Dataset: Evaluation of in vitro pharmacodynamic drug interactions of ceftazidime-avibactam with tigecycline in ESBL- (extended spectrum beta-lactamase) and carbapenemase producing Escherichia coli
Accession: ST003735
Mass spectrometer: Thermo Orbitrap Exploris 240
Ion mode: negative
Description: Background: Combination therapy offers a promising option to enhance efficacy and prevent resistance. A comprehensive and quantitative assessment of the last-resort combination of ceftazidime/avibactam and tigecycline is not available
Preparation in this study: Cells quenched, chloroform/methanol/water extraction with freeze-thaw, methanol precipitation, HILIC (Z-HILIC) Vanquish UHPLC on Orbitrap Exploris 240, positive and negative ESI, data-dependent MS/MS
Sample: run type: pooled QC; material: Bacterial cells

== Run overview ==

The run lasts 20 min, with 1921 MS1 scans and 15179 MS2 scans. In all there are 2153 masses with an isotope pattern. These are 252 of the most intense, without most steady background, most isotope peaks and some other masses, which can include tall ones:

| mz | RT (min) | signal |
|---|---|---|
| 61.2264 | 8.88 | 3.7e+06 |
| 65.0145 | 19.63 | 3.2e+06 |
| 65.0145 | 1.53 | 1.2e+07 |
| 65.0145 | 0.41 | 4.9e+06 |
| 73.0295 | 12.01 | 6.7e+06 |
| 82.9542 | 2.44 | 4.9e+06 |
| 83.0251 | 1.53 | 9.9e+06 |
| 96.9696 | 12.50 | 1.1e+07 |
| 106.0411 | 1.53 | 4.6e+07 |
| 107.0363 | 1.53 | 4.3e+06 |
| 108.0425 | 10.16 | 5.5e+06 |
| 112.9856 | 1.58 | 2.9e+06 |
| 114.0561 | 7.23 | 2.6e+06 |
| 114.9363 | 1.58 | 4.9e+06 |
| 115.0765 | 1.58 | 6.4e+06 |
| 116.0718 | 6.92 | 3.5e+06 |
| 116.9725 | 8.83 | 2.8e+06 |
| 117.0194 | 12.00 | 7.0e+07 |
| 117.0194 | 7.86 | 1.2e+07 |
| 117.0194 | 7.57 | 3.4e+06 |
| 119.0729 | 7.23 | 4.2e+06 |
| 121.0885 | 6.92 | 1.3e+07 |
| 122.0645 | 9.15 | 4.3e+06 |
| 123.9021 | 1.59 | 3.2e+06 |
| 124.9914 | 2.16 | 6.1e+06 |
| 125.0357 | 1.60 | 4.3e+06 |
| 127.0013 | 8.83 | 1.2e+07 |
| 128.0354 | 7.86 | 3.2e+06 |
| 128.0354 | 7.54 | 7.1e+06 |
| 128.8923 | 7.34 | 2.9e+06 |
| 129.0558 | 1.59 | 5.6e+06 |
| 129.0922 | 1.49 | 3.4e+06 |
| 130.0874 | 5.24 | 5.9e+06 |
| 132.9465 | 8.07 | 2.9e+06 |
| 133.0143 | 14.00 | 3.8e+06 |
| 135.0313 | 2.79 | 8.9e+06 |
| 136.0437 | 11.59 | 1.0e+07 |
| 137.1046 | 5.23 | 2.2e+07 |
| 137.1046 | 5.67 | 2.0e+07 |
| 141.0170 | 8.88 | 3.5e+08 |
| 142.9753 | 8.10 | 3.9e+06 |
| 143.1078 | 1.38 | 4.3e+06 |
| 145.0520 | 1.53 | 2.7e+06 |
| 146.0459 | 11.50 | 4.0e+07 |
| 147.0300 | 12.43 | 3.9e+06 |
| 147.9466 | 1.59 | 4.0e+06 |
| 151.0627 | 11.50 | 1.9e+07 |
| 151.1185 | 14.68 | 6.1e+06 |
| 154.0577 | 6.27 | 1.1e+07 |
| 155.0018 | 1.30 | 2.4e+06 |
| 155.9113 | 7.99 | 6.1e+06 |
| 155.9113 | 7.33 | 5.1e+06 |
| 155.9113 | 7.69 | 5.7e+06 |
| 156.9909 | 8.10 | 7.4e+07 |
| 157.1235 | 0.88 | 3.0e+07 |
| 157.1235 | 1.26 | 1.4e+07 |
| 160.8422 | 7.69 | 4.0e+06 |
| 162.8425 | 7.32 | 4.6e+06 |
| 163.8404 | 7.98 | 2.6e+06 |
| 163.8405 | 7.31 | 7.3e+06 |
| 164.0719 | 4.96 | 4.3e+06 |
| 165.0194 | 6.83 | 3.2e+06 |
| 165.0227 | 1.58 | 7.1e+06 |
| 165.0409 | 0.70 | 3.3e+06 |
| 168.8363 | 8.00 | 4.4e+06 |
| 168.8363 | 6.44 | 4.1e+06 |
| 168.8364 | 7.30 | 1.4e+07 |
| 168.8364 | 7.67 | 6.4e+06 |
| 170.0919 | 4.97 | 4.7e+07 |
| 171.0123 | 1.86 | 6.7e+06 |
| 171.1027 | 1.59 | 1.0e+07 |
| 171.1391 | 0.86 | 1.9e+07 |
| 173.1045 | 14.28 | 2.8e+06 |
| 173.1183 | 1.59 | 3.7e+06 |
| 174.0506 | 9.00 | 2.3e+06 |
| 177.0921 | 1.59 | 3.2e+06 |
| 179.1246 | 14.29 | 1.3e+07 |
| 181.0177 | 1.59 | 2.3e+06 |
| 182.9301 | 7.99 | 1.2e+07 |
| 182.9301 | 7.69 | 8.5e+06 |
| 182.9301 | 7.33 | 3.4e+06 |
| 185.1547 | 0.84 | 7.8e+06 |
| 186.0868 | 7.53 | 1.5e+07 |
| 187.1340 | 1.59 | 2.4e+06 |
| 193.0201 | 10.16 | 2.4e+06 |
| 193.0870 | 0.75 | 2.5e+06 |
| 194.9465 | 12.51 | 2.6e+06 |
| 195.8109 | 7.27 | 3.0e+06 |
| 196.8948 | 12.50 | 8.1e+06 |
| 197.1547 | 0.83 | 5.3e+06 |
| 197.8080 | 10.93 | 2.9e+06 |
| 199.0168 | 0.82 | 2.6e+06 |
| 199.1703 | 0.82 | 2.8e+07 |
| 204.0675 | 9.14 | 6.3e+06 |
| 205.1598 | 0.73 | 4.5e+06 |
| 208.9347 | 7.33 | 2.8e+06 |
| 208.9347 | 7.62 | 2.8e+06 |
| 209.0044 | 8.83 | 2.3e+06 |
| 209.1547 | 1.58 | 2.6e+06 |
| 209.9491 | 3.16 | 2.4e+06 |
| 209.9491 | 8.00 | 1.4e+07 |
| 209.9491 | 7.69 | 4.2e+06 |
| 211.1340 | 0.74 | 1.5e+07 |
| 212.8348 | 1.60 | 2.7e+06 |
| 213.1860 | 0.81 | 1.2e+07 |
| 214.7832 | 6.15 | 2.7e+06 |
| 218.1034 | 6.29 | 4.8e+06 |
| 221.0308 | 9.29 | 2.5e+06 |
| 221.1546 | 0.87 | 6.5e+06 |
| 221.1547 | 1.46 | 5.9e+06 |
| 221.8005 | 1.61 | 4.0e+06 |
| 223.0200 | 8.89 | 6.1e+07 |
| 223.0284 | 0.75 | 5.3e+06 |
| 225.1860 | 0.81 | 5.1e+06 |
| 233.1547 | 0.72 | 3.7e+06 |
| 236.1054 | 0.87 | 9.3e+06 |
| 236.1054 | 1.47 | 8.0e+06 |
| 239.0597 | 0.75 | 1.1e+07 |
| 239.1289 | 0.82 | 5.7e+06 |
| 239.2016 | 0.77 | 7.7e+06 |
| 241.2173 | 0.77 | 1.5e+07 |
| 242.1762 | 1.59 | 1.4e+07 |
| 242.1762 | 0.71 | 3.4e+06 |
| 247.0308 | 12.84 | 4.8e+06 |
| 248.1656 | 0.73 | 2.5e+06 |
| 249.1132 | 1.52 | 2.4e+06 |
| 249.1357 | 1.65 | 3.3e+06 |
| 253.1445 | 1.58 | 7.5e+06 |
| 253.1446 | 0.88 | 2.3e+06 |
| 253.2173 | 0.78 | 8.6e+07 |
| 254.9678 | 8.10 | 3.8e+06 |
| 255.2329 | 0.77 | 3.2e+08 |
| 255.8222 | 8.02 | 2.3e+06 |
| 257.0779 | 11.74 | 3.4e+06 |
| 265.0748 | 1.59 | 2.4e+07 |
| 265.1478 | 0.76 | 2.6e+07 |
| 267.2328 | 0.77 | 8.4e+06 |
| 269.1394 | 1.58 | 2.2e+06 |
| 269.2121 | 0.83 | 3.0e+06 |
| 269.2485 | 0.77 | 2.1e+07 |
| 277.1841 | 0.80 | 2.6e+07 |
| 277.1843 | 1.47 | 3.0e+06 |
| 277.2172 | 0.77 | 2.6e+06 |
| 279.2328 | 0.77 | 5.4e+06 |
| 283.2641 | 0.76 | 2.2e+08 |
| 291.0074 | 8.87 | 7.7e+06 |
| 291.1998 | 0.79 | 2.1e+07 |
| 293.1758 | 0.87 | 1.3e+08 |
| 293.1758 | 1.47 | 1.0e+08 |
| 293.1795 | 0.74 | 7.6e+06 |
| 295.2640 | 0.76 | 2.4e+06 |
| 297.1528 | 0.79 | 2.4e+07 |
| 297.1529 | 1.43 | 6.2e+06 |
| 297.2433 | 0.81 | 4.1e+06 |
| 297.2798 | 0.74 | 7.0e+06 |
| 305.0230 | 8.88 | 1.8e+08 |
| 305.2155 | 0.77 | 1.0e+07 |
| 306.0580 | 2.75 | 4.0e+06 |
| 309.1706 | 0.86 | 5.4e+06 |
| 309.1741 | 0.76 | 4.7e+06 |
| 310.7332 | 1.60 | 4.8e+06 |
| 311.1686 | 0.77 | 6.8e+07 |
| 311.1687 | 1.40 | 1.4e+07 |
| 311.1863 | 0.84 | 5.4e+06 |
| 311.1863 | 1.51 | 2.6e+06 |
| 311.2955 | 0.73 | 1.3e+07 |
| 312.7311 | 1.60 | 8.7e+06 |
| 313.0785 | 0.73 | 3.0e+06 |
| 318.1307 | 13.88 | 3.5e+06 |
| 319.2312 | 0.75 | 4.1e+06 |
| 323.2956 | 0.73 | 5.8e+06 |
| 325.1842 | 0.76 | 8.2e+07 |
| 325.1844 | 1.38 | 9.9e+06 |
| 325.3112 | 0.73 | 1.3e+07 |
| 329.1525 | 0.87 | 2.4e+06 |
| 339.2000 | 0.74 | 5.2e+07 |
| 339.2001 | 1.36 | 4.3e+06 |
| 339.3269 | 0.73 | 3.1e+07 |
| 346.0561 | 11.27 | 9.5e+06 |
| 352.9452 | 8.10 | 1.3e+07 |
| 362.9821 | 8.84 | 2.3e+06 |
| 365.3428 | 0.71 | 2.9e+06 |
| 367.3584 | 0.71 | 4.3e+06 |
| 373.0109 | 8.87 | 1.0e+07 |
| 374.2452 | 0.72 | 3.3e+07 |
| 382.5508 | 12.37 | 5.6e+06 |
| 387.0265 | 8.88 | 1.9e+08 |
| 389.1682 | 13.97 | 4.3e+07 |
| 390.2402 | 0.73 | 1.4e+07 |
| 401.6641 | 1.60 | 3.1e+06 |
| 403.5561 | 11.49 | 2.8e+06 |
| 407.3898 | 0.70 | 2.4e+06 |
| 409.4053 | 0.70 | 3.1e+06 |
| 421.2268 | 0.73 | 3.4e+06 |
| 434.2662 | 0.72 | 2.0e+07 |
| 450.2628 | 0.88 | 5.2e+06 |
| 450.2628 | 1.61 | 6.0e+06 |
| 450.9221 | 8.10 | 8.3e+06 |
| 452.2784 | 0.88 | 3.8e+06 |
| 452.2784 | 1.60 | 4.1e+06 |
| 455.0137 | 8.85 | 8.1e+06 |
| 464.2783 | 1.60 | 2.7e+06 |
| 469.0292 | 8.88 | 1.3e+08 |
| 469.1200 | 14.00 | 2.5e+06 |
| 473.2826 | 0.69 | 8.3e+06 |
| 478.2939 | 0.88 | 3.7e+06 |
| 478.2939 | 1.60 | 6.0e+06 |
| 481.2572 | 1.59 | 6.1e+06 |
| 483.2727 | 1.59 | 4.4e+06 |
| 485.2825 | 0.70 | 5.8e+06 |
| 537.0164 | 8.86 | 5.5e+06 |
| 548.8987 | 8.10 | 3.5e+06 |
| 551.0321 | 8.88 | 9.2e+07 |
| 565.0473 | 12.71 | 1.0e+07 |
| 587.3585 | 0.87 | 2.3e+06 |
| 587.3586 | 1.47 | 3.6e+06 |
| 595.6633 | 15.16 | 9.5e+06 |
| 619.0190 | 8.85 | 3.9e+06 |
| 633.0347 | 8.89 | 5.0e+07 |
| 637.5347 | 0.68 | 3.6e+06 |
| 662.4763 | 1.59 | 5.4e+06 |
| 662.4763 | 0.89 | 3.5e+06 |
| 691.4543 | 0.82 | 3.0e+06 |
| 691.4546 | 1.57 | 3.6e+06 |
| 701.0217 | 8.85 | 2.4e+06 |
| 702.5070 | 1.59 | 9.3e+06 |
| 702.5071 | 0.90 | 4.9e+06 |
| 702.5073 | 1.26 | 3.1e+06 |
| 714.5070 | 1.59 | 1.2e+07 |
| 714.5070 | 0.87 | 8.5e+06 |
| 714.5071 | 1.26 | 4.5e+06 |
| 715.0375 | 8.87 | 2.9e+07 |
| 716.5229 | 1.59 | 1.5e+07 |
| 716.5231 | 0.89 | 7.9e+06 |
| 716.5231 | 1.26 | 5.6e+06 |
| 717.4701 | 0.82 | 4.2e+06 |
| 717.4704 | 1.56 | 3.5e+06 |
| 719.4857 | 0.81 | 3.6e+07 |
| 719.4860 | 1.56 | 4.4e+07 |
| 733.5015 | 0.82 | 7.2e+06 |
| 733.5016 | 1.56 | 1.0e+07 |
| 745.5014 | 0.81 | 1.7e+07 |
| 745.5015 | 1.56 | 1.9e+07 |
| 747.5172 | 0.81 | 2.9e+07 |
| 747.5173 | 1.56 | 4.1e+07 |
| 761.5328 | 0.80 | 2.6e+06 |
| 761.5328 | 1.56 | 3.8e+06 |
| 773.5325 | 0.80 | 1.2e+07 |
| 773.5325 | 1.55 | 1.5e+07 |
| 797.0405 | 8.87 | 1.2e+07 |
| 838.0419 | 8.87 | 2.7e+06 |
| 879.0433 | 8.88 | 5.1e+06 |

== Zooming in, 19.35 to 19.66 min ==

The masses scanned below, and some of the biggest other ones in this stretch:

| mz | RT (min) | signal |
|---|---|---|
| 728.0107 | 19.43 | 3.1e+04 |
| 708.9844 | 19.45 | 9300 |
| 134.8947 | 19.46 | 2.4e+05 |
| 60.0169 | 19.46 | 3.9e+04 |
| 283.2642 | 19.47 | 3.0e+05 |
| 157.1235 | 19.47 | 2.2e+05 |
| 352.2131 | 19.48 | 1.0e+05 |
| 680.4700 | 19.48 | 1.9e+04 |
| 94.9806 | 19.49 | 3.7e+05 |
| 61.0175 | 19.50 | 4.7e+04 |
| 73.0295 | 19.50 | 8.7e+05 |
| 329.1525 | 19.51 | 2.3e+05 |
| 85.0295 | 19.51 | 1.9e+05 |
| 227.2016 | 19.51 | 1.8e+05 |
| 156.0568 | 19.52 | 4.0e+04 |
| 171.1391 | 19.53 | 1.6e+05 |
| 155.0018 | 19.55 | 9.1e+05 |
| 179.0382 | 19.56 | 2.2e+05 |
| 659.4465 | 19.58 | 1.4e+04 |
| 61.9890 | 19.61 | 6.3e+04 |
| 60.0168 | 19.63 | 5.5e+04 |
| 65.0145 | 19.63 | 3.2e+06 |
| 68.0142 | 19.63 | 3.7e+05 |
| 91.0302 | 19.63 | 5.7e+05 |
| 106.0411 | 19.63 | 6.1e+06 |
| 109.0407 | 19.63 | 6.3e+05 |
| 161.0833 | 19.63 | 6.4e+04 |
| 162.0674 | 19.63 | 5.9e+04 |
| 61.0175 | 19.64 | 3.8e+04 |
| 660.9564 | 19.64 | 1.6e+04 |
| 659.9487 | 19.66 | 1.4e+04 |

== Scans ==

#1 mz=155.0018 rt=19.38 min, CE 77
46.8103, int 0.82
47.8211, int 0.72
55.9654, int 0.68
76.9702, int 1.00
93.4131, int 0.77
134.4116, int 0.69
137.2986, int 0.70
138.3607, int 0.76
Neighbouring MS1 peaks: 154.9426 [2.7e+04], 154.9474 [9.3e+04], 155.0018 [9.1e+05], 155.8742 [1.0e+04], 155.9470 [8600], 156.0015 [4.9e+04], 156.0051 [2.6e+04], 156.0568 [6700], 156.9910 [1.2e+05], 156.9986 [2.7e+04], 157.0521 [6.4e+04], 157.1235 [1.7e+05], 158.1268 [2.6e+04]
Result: The ion is C3H7O5S-. This scan alone may not settle the call. Some main peaks are unassigned, so the spectrum may be mixed.

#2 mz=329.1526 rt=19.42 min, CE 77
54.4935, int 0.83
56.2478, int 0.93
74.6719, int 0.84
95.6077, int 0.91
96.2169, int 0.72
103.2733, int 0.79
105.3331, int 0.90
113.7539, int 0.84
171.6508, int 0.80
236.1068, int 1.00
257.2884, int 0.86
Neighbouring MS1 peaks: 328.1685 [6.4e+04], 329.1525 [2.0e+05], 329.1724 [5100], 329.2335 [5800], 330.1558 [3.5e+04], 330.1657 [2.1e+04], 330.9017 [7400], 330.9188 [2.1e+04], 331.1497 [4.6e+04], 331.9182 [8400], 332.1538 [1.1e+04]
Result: The ion is C17H26ClO4-. Another ion of the same compound would help confirm this. Some main peaks are unassigned, so the spectrum may be mixed.

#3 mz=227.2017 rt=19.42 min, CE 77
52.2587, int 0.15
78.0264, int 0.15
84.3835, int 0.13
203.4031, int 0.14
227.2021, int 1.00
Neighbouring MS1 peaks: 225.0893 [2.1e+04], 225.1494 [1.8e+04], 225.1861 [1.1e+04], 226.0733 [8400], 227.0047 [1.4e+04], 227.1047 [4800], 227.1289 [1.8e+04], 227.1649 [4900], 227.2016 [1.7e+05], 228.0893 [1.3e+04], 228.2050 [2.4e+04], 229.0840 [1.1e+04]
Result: Ion formula probably C14H27O2-. This scan alone may not settle the call.

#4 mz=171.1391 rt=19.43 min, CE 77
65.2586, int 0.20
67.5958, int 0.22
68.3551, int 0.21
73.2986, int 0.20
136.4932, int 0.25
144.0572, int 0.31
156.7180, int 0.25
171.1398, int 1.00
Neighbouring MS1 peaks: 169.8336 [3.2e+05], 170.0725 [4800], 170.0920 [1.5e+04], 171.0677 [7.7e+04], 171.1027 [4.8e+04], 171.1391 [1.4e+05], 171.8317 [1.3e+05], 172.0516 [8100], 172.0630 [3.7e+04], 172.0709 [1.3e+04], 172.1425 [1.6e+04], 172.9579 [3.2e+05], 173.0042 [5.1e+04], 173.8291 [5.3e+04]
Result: The ion is C10H19O2-. This scan alone may not settle the call.

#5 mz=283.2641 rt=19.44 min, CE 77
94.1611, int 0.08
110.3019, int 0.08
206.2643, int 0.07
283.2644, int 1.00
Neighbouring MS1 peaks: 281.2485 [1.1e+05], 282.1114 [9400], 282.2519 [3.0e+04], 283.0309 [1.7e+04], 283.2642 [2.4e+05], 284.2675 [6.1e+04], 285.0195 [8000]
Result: Ion formula probably C18H35O2-. This scan alone may not settle the call.

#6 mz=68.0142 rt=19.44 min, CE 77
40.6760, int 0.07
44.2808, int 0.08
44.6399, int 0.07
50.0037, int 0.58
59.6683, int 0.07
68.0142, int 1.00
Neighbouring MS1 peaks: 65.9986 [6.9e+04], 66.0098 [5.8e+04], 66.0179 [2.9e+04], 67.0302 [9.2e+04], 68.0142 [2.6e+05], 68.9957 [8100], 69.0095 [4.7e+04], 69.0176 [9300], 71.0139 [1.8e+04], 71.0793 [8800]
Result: Ion C3H2NO-, likely [M-H]- of C3H3NO; structure open. This scan alone may not settle the call. Estimated probability 0.86.
Fragment ions: 50.0037 = C3N- | 68.0142 = precursor

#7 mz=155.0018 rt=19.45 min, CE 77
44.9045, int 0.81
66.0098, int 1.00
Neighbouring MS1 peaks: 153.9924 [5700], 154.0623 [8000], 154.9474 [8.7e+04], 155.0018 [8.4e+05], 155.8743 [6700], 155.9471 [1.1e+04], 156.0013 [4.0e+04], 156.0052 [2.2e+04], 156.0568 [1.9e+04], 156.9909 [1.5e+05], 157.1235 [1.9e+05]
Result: Ion formula probably C3H7O5S-. This scan alone may not settle the call.

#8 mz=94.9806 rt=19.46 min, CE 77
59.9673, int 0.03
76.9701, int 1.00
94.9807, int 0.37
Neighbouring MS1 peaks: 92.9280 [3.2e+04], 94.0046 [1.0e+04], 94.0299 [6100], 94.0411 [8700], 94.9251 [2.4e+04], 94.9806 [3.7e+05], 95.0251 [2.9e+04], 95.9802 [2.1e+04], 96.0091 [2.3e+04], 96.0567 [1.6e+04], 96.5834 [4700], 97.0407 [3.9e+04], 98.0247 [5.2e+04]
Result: Ion formula probably CH3O3S-. Estimated probability 0.54.
Fragment ions: 76.9701 = CHO2S- | 94.9807 = precursor

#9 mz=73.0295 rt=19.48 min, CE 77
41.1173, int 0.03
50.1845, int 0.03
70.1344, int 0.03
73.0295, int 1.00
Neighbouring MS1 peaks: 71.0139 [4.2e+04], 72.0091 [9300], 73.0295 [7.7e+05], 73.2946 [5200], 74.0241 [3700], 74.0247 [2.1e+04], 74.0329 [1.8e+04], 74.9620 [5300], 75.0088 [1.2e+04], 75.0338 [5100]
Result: The ion is C3H5O2-. This scan alone may not settle the call.

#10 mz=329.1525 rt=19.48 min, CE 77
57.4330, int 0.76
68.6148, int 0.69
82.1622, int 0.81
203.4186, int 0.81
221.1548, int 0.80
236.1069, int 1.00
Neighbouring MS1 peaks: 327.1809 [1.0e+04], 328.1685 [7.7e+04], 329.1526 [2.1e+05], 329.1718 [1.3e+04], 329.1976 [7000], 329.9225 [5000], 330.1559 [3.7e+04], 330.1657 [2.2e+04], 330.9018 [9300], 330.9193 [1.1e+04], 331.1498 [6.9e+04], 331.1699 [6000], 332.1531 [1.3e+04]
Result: The ion is C17H26ClO4-. Another ion of the same compound would help confirm this. Some main peaks are unassigned, so the spectrum may be mixed.

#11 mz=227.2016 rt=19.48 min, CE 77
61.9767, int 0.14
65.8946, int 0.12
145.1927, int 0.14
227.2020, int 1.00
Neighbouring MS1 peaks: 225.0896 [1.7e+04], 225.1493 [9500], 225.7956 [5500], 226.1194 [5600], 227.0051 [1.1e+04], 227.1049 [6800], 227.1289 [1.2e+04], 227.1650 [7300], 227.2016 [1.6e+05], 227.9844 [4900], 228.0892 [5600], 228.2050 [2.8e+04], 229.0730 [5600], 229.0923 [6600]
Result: Ion formula probably C14H27O2-.

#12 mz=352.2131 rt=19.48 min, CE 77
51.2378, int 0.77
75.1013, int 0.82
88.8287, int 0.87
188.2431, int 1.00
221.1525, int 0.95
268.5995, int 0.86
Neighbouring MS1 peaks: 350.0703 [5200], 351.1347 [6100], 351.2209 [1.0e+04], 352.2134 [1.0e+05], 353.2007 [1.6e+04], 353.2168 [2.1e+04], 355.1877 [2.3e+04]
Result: Ion formula probably C19H30NO5-. Some main peaks are unassigned, so the spectrum may be mixed.

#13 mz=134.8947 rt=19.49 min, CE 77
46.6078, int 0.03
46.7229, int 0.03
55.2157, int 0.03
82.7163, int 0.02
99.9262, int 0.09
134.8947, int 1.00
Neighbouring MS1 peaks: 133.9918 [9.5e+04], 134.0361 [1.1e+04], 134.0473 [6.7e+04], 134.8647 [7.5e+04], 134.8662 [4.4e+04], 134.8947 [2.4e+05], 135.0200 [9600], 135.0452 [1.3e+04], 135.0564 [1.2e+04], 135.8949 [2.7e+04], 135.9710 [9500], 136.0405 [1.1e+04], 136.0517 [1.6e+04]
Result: Reads as inorganic or metal-containing ion. This scan alone may not settle the call. Estimated probability 0.78.

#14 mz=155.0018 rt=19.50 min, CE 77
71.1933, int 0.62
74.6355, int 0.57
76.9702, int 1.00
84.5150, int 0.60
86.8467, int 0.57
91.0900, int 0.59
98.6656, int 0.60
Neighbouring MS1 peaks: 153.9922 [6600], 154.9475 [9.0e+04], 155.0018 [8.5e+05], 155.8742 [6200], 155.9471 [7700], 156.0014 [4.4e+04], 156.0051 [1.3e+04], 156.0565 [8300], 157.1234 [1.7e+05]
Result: Ion formula probably C3H7O5S-. This scan alone may not settle the call.

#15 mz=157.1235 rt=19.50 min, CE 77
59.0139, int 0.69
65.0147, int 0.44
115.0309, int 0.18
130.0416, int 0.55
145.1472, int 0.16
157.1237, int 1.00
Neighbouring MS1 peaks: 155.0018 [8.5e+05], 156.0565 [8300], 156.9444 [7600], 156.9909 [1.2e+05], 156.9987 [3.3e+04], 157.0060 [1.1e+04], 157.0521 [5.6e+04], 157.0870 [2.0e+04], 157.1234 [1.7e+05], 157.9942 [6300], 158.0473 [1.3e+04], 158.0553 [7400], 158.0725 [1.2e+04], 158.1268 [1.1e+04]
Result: Ion C9H17O2-, likely [M-H]- of C9H18O2; structure open. The spectrum may be mixed.

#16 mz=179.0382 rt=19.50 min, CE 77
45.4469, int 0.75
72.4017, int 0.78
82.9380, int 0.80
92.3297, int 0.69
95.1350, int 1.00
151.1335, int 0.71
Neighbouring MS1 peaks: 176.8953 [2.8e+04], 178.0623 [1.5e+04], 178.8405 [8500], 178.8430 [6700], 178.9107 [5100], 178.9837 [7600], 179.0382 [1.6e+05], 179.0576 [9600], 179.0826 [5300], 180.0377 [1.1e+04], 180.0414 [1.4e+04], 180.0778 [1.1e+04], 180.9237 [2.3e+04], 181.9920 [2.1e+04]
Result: Ion formula probably C6H11O4S-. This scan alone may not settle the call. Some main peaks are unassigned, so the spectrum may be mixed.

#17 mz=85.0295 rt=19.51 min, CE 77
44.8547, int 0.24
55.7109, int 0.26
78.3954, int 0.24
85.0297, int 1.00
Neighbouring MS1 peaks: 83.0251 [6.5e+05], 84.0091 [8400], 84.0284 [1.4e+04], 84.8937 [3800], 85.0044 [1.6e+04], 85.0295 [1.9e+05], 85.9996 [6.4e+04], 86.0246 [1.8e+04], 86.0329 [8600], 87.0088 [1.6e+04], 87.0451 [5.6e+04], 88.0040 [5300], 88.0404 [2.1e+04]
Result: Ion formula probably C4H5O2-. This scan alone may not settle the call.

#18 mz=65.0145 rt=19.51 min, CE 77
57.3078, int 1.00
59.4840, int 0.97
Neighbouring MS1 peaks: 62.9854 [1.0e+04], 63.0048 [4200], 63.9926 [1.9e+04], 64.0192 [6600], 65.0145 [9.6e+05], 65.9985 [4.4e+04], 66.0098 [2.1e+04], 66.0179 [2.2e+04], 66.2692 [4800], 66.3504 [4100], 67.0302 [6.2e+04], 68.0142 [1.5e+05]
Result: The ion is C3HN2-. This scan alone may not settle the call. Some main peaks are unassigned, so the spectrum may be mixed.

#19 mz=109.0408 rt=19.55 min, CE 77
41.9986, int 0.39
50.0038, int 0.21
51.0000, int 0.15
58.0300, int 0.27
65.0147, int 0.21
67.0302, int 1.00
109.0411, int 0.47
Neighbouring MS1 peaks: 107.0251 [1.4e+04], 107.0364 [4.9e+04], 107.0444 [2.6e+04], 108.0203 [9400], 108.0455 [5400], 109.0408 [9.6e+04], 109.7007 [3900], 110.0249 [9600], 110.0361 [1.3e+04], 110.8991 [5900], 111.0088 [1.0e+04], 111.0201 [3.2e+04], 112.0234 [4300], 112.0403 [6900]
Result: The ion is C5H5N2O-. Estimated probability 1.00.
Fragment ions: 41.9986 = CNO- | 50.0038 = C3N- | 65.0147 = C3HN2- | 67.0302 = C3H3N2- | 109.0411 = precursor

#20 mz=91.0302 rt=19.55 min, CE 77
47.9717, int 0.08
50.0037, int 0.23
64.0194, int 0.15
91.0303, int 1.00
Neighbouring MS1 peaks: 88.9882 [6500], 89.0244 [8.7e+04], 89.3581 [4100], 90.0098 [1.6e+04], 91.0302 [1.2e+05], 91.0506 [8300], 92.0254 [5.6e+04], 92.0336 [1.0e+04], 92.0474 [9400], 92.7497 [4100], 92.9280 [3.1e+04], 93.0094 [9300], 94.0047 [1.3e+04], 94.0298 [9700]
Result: Ion C5H3N2-, likely [M-H]- of C5H4N2; structure open. Estimated probability 0.95.
Ranked candidates for C5H4N2 [M-H]-: Pyrrole-2-carbonitrile, N#Cc1ccc[nH]1, p=0.26 | 1H-pyrrole-3-carbonitrile, N#Cc1cc[nH]c1, p=0.07 | something else, p=0.67
Fragment ions: 50.0037 = C3N- | 64.0194 = C4H2N- | 91.0303 = precursor

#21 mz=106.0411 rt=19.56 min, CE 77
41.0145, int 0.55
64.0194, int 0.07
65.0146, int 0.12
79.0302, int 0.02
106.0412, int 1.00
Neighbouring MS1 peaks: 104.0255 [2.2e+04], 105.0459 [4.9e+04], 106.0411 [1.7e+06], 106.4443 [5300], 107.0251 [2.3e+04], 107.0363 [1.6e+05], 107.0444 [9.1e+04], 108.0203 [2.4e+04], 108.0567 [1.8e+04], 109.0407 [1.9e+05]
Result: The ion is C5H4N3-. Estimated probability 1.00.
Fragment ions: 64.0194 = C4H2N- | 65.0146 = C3HN2- | 106.0412 = precursor

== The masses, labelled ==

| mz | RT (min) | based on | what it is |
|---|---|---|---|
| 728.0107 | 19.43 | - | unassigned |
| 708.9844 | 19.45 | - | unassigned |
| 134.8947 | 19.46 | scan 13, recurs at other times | probably an inorganic or metal-containing ion (perhaps background, or a peak's tail) |
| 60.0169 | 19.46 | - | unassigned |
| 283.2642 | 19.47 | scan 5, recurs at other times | tentatively C18H35O2- (perhaps background, or a peak's tail) |
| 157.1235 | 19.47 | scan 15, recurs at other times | probably C9H18O2 [M-H]- (the spectrum may be mixed) (perhaps background, or a peak's tail) |
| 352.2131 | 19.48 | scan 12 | tentatively C19H30NO5- (the spectrum may be mixed) |
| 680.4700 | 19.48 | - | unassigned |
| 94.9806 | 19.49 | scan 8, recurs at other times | tentatively CH3O3S- (perhaps background, or a peak's tail) |
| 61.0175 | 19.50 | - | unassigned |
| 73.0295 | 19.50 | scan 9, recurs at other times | probably C3H5O2- (perhaps background, or a peak's tail) |
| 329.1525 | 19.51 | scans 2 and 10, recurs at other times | probably C17H26ClO4- (the spectrum may be mixed) (perhaps background, or a peak's tail) |
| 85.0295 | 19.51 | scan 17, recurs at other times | tentatively C4H5O2- (perhaps background, or a peak's tail) |
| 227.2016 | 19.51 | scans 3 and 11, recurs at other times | tentatively C14H27O2- (perhaps background, or a peak's tail) |
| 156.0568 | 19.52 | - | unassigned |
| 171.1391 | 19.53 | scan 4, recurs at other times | probably C10H19O2- (perhaps background, or a peak's tail) |
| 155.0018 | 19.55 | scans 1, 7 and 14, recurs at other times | probably C3H7O5S- (the spectrum may be mixed) (perhaps background, or a peak's tail) |
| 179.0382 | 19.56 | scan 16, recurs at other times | tentatively C6H11O4S- (the spectrum may be mixed) (perhaps background, or a peak's tail) |
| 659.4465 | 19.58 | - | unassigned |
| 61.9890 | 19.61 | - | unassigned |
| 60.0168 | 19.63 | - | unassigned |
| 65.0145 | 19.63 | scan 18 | probably C3HN2- (the spectrum may be mixed) |
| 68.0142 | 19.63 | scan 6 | probably C3H3NO [M-H]- |
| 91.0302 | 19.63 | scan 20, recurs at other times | probably C5H4N2 [M-H]- (perhaps background, or a peak's tail) |
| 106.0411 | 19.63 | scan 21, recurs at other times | C5H4N3- (perhaps background, or a peak's tail) |
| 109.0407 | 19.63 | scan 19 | C5H5N2O- |
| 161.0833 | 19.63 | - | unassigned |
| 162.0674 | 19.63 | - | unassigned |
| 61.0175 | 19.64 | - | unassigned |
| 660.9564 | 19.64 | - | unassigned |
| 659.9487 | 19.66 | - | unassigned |